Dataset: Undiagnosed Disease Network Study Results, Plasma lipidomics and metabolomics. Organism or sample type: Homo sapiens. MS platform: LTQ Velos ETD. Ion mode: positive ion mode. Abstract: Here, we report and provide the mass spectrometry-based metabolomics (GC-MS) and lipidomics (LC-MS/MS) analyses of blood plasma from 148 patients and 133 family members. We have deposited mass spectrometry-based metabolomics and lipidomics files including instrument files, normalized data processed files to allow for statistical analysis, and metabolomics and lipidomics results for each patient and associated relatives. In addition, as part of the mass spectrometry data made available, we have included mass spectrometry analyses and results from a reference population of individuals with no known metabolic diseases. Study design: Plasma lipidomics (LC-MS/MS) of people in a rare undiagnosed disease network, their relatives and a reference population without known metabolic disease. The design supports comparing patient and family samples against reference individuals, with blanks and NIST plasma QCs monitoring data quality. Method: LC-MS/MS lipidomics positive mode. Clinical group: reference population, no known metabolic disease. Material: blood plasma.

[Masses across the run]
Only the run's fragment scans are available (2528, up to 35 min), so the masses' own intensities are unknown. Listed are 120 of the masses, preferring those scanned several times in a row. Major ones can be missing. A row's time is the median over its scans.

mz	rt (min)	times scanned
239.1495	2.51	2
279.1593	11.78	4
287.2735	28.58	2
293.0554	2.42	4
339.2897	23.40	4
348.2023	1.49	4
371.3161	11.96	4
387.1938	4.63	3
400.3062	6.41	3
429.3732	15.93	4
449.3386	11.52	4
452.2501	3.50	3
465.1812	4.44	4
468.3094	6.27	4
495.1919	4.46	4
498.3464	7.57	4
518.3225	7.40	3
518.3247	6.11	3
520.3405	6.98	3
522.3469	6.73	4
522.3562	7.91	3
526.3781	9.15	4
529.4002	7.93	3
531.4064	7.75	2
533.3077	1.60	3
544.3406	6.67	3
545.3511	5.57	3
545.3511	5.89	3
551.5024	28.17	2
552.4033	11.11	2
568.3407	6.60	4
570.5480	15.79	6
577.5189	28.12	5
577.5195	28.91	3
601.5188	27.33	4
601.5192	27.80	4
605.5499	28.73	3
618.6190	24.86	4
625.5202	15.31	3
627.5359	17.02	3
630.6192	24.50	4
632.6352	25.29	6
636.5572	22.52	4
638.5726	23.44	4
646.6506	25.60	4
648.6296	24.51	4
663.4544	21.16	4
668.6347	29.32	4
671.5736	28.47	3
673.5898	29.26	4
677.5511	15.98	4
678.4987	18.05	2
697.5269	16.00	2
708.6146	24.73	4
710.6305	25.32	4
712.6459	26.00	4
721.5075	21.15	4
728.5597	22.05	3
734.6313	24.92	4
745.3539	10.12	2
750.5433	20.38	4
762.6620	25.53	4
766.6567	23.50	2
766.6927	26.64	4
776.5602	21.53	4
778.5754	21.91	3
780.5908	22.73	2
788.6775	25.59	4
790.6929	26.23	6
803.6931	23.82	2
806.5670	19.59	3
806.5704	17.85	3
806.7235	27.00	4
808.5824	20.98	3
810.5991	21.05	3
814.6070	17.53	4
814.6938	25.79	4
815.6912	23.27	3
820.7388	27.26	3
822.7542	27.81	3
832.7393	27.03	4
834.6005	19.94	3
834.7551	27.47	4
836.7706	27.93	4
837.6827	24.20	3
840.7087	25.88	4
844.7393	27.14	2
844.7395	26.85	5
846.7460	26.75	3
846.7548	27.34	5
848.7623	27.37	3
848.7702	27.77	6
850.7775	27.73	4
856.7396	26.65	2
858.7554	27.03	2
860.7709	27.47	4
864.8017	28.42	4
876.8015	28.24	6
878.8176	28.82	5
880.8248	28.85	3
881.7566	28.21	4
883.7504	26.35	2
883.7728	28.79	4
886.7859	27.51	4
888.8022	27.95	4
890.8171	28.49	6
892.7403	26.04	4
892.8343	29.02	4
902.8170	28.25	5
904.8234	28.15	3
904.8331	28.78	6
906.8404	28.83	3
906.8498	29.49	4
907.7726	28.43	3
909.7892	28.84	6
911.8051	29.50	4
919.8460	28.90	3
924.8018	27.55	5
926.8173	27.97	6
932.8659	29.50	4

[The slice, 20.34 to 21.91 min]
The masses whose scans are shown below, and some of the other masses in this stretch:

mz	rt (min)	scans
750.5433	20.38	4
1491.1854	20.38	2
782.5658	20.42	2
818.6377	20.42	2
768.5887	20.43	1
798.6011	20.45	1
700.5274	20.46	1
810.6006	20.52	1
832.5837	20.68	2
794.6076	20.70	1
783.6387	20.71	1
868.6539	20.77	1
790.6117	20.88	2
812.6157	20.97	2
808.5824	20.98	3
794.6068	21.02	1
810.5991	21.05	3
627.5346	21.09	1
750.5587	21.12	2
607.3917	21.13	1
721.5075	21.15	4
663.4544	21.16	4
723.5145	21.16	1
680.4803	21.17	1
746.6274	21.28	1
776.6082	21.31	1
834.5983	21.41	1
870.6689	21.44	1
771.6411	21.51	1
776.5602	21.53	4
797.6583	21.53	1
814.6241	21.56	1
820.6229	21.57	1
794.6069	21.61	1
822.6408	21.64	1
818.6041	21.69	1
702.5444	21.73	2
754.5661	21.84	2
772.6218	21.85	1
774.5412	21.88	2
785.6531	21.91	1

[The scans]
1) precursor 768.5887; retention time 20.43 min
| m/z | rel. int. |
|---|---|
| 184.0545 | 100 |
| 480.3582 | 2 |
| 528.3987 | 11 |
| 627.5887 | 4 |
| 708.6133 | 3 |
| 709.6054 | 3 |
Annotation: Tentative composition C44H83NO7P+. A better scan would help confirm this. Much of the strong signal is not assigned to this ion.

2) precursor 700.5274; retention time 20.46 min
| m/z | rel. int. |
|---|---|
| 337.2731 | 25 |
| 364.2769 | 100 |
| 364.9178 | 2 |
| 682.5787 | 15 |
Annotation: Ion formula C39H75NO7P+; adduct and structure open. Estimated probability 0.92. Likely class: Glycerophospholipids. A better scan would help confirm this.
Peak formulas, by exact mass:
- m/z 337.2731 C21H37O3+

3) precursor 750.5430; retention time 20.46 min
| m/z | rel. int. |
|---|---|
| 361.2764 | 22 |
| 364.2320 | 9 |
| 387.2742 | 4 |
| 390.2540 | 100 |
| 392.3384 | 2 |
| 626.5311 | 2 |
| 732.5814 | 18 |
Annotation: Ion formula C43H77NO7P+; adduct and structure open. A better scan would help confirm this. Estimated probability 0.91.
Peak formulas, by exact mass:
- m/z 361.2764 C26H35N+•

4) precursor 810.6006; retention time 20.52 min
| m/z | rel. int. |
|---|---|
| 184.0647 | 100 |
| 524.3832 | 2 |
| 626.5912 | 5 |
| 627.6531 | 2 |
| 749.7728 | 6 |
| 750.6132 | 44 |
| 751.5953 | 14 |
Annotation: Tentative composition C46H85NO8P+. Estimated probability 0.82. Likely class: Glycerophospholipids.

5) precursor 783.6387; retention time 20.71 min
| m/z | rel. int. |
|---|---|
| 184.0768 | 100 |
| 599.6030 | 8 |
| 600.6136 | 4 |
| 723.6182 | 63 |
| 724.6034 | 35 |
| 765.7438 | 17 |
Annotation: Ion C45H88N2O6P+, likely [M+H]+ of C45H87N2O6P; structure open. Estimated probability 0.85. Likely class: Sphingolipids. A better scan would help confirm this.
Peak formulas, by exact mass:
- m/z 724.6034 C43H83NO5P+
- m/z 723.6182 C43H84N2O4P+
- m/z 184.0768 C12H10NO+

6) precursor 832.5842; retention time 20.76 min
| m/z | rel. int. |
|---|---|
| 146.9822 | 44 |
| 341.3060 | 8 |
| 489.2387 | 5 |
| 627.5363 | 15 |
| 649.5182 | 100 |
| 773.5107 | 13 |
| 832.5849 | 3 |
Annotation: A weak lead: PC 38:4, C46H84NO8P, [M+Na]+. Estimated probability 0.50.
Peak formulas, by exact mass:
- m/z 832.5849 C46H84NNaO8P+ precursor
- m/z 773.5107 C43H75NaO8P+
- m/z 627.5363 C41H71O4+
- m/z 489.2387 C25H39NaO6P+
- m/z 341.3060 C21H41O3+
- m/z 146.9822 C2H5NaO4P+

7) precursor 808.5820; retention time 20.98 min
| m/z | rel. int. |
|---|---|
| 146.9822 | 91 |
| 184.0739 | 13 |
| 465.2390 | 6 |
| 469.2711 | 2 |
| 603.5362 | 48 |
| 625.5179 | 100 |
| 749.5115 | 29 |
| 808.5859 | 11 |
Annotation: Ion C44H84NNaO8P+, likely [M+Na]+ of C44H84NO8P; structure open. Estimated probability 0.70. Likely class: Glycerophospholipids.
Peak formulas, by exact mass:
- m/z 808.5859 C44H84NNaO8P+ precursor
- m/z 749.5115 C41H75NaO8P+
- m/z 603.5362 C39H71O4+
- m/z 465.2390 C23H39NaO6P+
- m/z 146.9822 C2H5NaO4P+

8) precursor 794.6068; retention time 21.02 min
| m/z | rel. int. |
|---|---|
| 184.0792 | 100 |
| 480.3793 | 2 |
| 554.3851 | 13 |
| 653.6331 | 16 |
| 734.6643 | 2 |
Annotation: Tentative composition C46H85NO7P+. A better scan would help confirm this. Much of the strong signal is not assigned to this ion.

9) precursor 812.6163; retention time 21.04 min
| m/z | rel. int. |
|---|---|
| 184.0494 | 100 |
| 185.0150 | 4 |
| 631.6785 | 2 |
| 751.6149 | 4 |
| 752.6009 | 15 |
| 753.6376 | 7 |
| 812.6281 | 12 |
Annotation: Ion formula C46H87NO8P+; adduct and structure open. A better scan would help confirm this. Estimated probability 0.96.

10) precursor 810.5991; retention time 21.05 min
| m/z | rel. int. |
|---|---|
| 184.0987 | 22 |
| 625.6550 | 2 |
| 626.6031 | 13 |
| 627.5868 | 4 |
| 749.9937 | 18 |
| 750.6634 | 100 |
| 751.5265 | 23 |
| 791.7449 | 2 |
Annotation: Tentative composition C46H85NO8P+. Much of the strong signal is not assigned to this ion.

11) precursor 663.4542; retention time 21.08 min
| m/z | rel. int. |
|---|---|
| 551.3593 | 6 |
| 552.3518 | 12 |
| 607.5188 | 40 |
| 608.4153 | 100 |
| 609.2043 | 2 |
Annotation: Likely Tris(2,4-di-tert-butylphenyl)phosphate, CC(C)(C)c1ccc(OP(=O)(Oc2ccc(C(C)(C)C)cc2C(C)(C)C)Oc2ccc(C(C)(C)C)cc2C(C)(C)C)c(C(C)(C)C)c1 (C42H63O4P, [M+H]+). Estimated probability 0.78. Likely class: Organic phosphoric acids and derivatives. A better scan would help confirm this.
Ranked candidates for C42H63O4P [M+H]+:
- Tris(2,4-di-tert-butylphenyl)phosphate, CC(C)(C)c1ccc(OP(=O)(Oc2ccc(C(C)(C)C)cc2C(C)(C)C)Oc2ccc(C(C)(C)C)cc2C(C)(C)C)c(C(C)(C)C)c1, p=0.78
- other, p=0.22

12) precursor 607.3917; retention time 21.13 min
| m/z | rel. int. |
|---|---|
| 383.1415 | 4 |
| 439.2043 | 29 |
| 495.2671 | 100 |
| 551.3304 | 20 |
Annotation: Ion C38H56O4P+, likely [M+H]+ of C38H55O4P; structure open. Estimated probability 0.88.
Ranked candidates for C38H55O4P [M+H]+:
- CC(C)(C)c1ccc(OP(=O)(Oc2ccc(C(C)(C)C)cc2C(C)(C)C)Oc2ccc(C(C)(C)C)cc2C(C)(C)C)cc1 (in silico), p=0.16
- (2-tert-butylphenyl) bis(2,4-ditert-butylphenyl) phosphate, CC(C)(C)c1ccc(OP(=O)(Oc2ccccc2C(C)(C)C)Oc2ccc(C(C)(C)C)cc2C(C)(C)C)c(C(C)(C)C)c1, p=0.04
- other, p=0.80
Peak formulas, by exact mass:
- m/z 551.3304 C34H48O4P+
- m/z 495.2671 C30H40O4P+
- m/z 439.2043 C26H32O4P+

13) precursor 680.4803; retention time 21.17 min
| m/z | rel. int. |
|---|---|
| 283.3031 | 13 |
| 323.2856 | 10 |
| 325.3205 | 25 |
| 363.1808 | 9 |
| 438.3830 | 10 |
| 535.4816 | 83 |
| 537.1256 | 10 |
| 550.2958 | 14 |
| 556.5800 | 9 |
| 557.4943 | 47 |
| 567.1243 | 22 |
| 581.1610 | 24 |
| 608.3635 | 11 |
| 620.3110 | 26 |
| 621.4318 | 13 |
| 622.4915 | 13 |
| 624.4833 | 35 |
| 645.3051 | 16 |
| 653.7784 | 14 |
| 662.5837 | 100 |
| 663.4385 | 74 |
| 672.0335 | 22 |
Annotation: Tentative composition C42H67NO4P+. This ion alone may not settle the call.

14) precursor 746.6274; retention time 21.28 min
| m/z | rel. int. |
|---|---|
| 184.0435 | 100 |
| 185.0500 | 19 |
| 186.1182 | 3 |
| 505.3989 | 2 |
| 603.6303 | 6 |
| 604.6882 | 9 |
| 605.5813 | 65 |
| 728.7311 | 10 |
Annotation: Tentative composition C42H86N2O6P+. What was isolated is the M+1 isotope of that ion. Estimated probability 0.55.

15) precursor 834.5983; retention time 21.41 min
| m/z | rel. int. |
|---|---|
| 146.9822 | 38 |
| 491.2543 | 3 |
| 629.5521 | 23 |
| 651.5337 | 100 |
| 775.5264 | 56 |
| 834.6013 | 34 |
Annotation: Tentative composition C46H86NNaO8P+. Estimated probability 0.59. Likely class: Glycerophospholipids.
Peak formulas, by exact mass:
- m/z 834.6013 C46H86NNaO8P+ precursor
- m/z 775.5264 C43H77NaO8P+
- m/z 629.5521 C41H73O4+
- m/z 146.9822 C2H5NaO4P+

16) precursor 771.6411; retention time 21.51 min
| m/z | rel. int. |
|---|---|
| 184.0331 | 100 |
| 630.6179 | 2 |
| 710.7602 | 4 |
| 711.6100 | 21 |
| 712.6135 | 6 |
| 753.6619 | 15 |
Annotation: Tentative composition C44H88N2O6P+. A better scan would help confirm this. Much of the strong signal is not assigned to this ion.

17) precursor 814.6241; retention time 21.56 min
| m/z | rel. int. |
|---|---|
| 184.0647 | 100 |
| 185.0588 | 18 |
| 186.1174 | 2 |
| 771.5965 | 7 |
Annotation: Tentative composition C46H87NO8P+. What was isolated is the M+2 isotope of that ion. Estimated probability 0.52.

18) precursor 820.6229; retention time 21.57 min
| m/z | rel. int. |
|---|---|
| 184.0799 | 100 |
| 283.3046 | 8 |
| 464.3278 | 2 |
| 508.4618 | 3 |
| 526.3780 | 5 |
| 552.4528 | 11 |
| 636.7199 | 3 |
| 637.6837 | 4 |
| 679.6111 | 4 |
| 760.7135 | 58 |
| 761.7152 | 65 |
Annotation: Tentative composition C48H87NO7P+. A better scan would help confirm this.

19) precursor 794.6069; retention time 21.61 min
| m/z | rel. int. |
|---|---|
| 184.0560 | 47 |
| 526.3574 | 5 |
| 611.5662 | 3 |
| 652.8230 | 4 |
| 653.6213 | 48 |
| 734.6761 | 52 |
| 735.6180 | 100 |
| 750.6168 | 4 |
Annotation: Tentative composition C46H85NO7P+.

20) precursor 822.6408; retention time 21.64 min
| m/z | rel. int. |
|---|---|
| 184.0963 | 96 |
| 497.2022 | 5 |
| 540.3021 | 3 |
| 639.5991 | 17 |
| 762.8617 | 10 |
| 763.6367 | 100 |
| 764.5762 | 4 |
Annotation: A weak lead: PC O-40:5, C48H88NO7P, [M+H]+. A better scan would help confirm this. Estimated probability 0.64.
Peak formulas, by exact mass:
- m/z 763.6367 C47H88O5P+
- m/z 184.0963 C9H14NO3+

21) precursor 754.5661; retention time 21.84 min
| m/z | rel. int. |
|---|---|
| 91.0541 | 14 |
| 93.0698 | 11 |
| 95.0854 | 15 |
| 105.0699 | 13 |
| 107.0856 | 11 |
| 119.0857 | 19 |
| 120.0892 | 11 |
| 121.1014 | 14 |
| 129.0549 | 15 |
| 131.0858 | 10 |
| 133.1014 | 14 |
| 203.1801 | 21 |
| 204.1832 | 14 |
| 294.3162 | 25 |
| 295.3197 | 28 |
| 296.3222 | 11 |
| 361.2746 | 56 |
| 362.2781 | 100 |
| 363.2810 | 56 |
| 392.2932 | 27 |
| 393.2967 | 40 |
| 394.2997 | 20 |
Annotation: By mass alone: 133.1014 C10H13+, 131.0858 C10H11+, 129.0549 C6H9O3+, 121.1014 C9H13+, 119.0857 C9H11+, 107.0856 C8H11+, 105.0699 C8H9+, 95.0854 C7H11+, 93.0698 C7H9+, 91.0541 C7H7+.

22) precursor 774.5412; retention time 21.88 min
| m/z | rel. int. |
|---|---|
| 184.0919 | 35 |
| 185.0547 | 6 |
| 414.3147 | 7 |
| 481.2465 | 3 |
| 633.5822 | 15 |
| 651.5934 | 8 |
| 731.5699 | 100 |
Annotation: Tentative composition C43H78NNaO7P+. A better scan would help confirm this.

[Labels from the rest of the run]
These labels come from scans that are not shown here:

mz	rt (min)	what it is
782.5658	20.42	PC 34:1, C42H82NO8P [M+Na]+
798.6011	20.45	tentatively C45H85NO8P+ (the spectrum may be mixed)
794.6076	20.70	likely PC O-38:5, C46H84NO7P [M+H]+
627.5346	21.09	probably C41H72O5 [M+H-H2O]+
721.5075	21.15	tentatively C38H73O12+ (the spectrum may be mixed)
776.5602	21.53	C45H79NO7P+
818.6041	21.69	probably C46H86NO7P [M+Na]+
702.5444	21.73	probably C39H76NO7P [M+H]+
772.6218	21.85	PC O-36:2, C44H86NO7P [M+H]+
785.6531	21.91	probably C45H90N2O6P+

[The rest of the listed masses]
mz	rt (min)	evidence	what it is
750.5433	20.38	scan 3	probably C43H77NO7P+
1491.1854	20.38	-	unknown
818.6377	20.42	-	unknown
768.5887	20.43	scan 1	tentatively C44H83NO7P+ (the spectrum may be mixed)
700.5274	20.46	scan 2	probably C39H75NO7P+
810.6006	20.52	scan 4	tentatively C46H85NO8P+
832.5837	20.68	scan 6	tentatively PC 38:4, C46H84NO8P [M+Na]+
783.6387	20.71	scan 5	probably C45H87N2O6P [M+H]+
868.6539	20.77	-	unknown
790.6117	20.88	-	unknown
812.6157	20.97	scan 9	probably C46H87NO8P+
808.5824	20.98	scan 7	probably C44H84NO8P [M+Na]+
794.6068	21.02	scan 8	tentatively C46H85NO7P+ (the spectrum may be mixed)
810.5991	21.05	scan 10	tentatively C46H85NO8P+ (the spectrum may be mixed)
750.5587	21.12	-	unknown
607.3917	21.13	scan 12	probably C38H55O4P [M+H]+
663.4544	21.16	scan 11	likely Tris(2,4-di-tert-butylphenyl)phosphate, C42H63O4P [M+H]+, usually a lab contaminant
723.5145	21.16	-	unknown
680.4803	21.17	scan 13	tentatively C42H67NO4P+
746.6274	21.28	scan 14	perhaps an isotope peak of C42H86N2O6P+
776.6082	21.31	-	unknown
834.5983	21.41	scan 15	tentatively C46H86NNaO8P+
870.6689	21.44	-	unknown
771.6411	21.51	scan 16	tentatively C44H88N2O6P+ (the spectrum may be mixed)
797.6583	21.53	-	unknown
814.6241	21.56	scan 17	perhaps an isotope peak of C46H87NO8P+
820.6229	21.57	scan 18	tentatively C48H87NO7P+
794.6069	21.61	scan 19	tentatively C46H85NO7P+
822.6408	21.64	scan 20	tentatively PC O-40:5, C48H88NO7P [M+H]+
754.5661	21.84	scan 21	unknown
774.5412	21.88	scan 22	tentatively C43H78NNaO7P+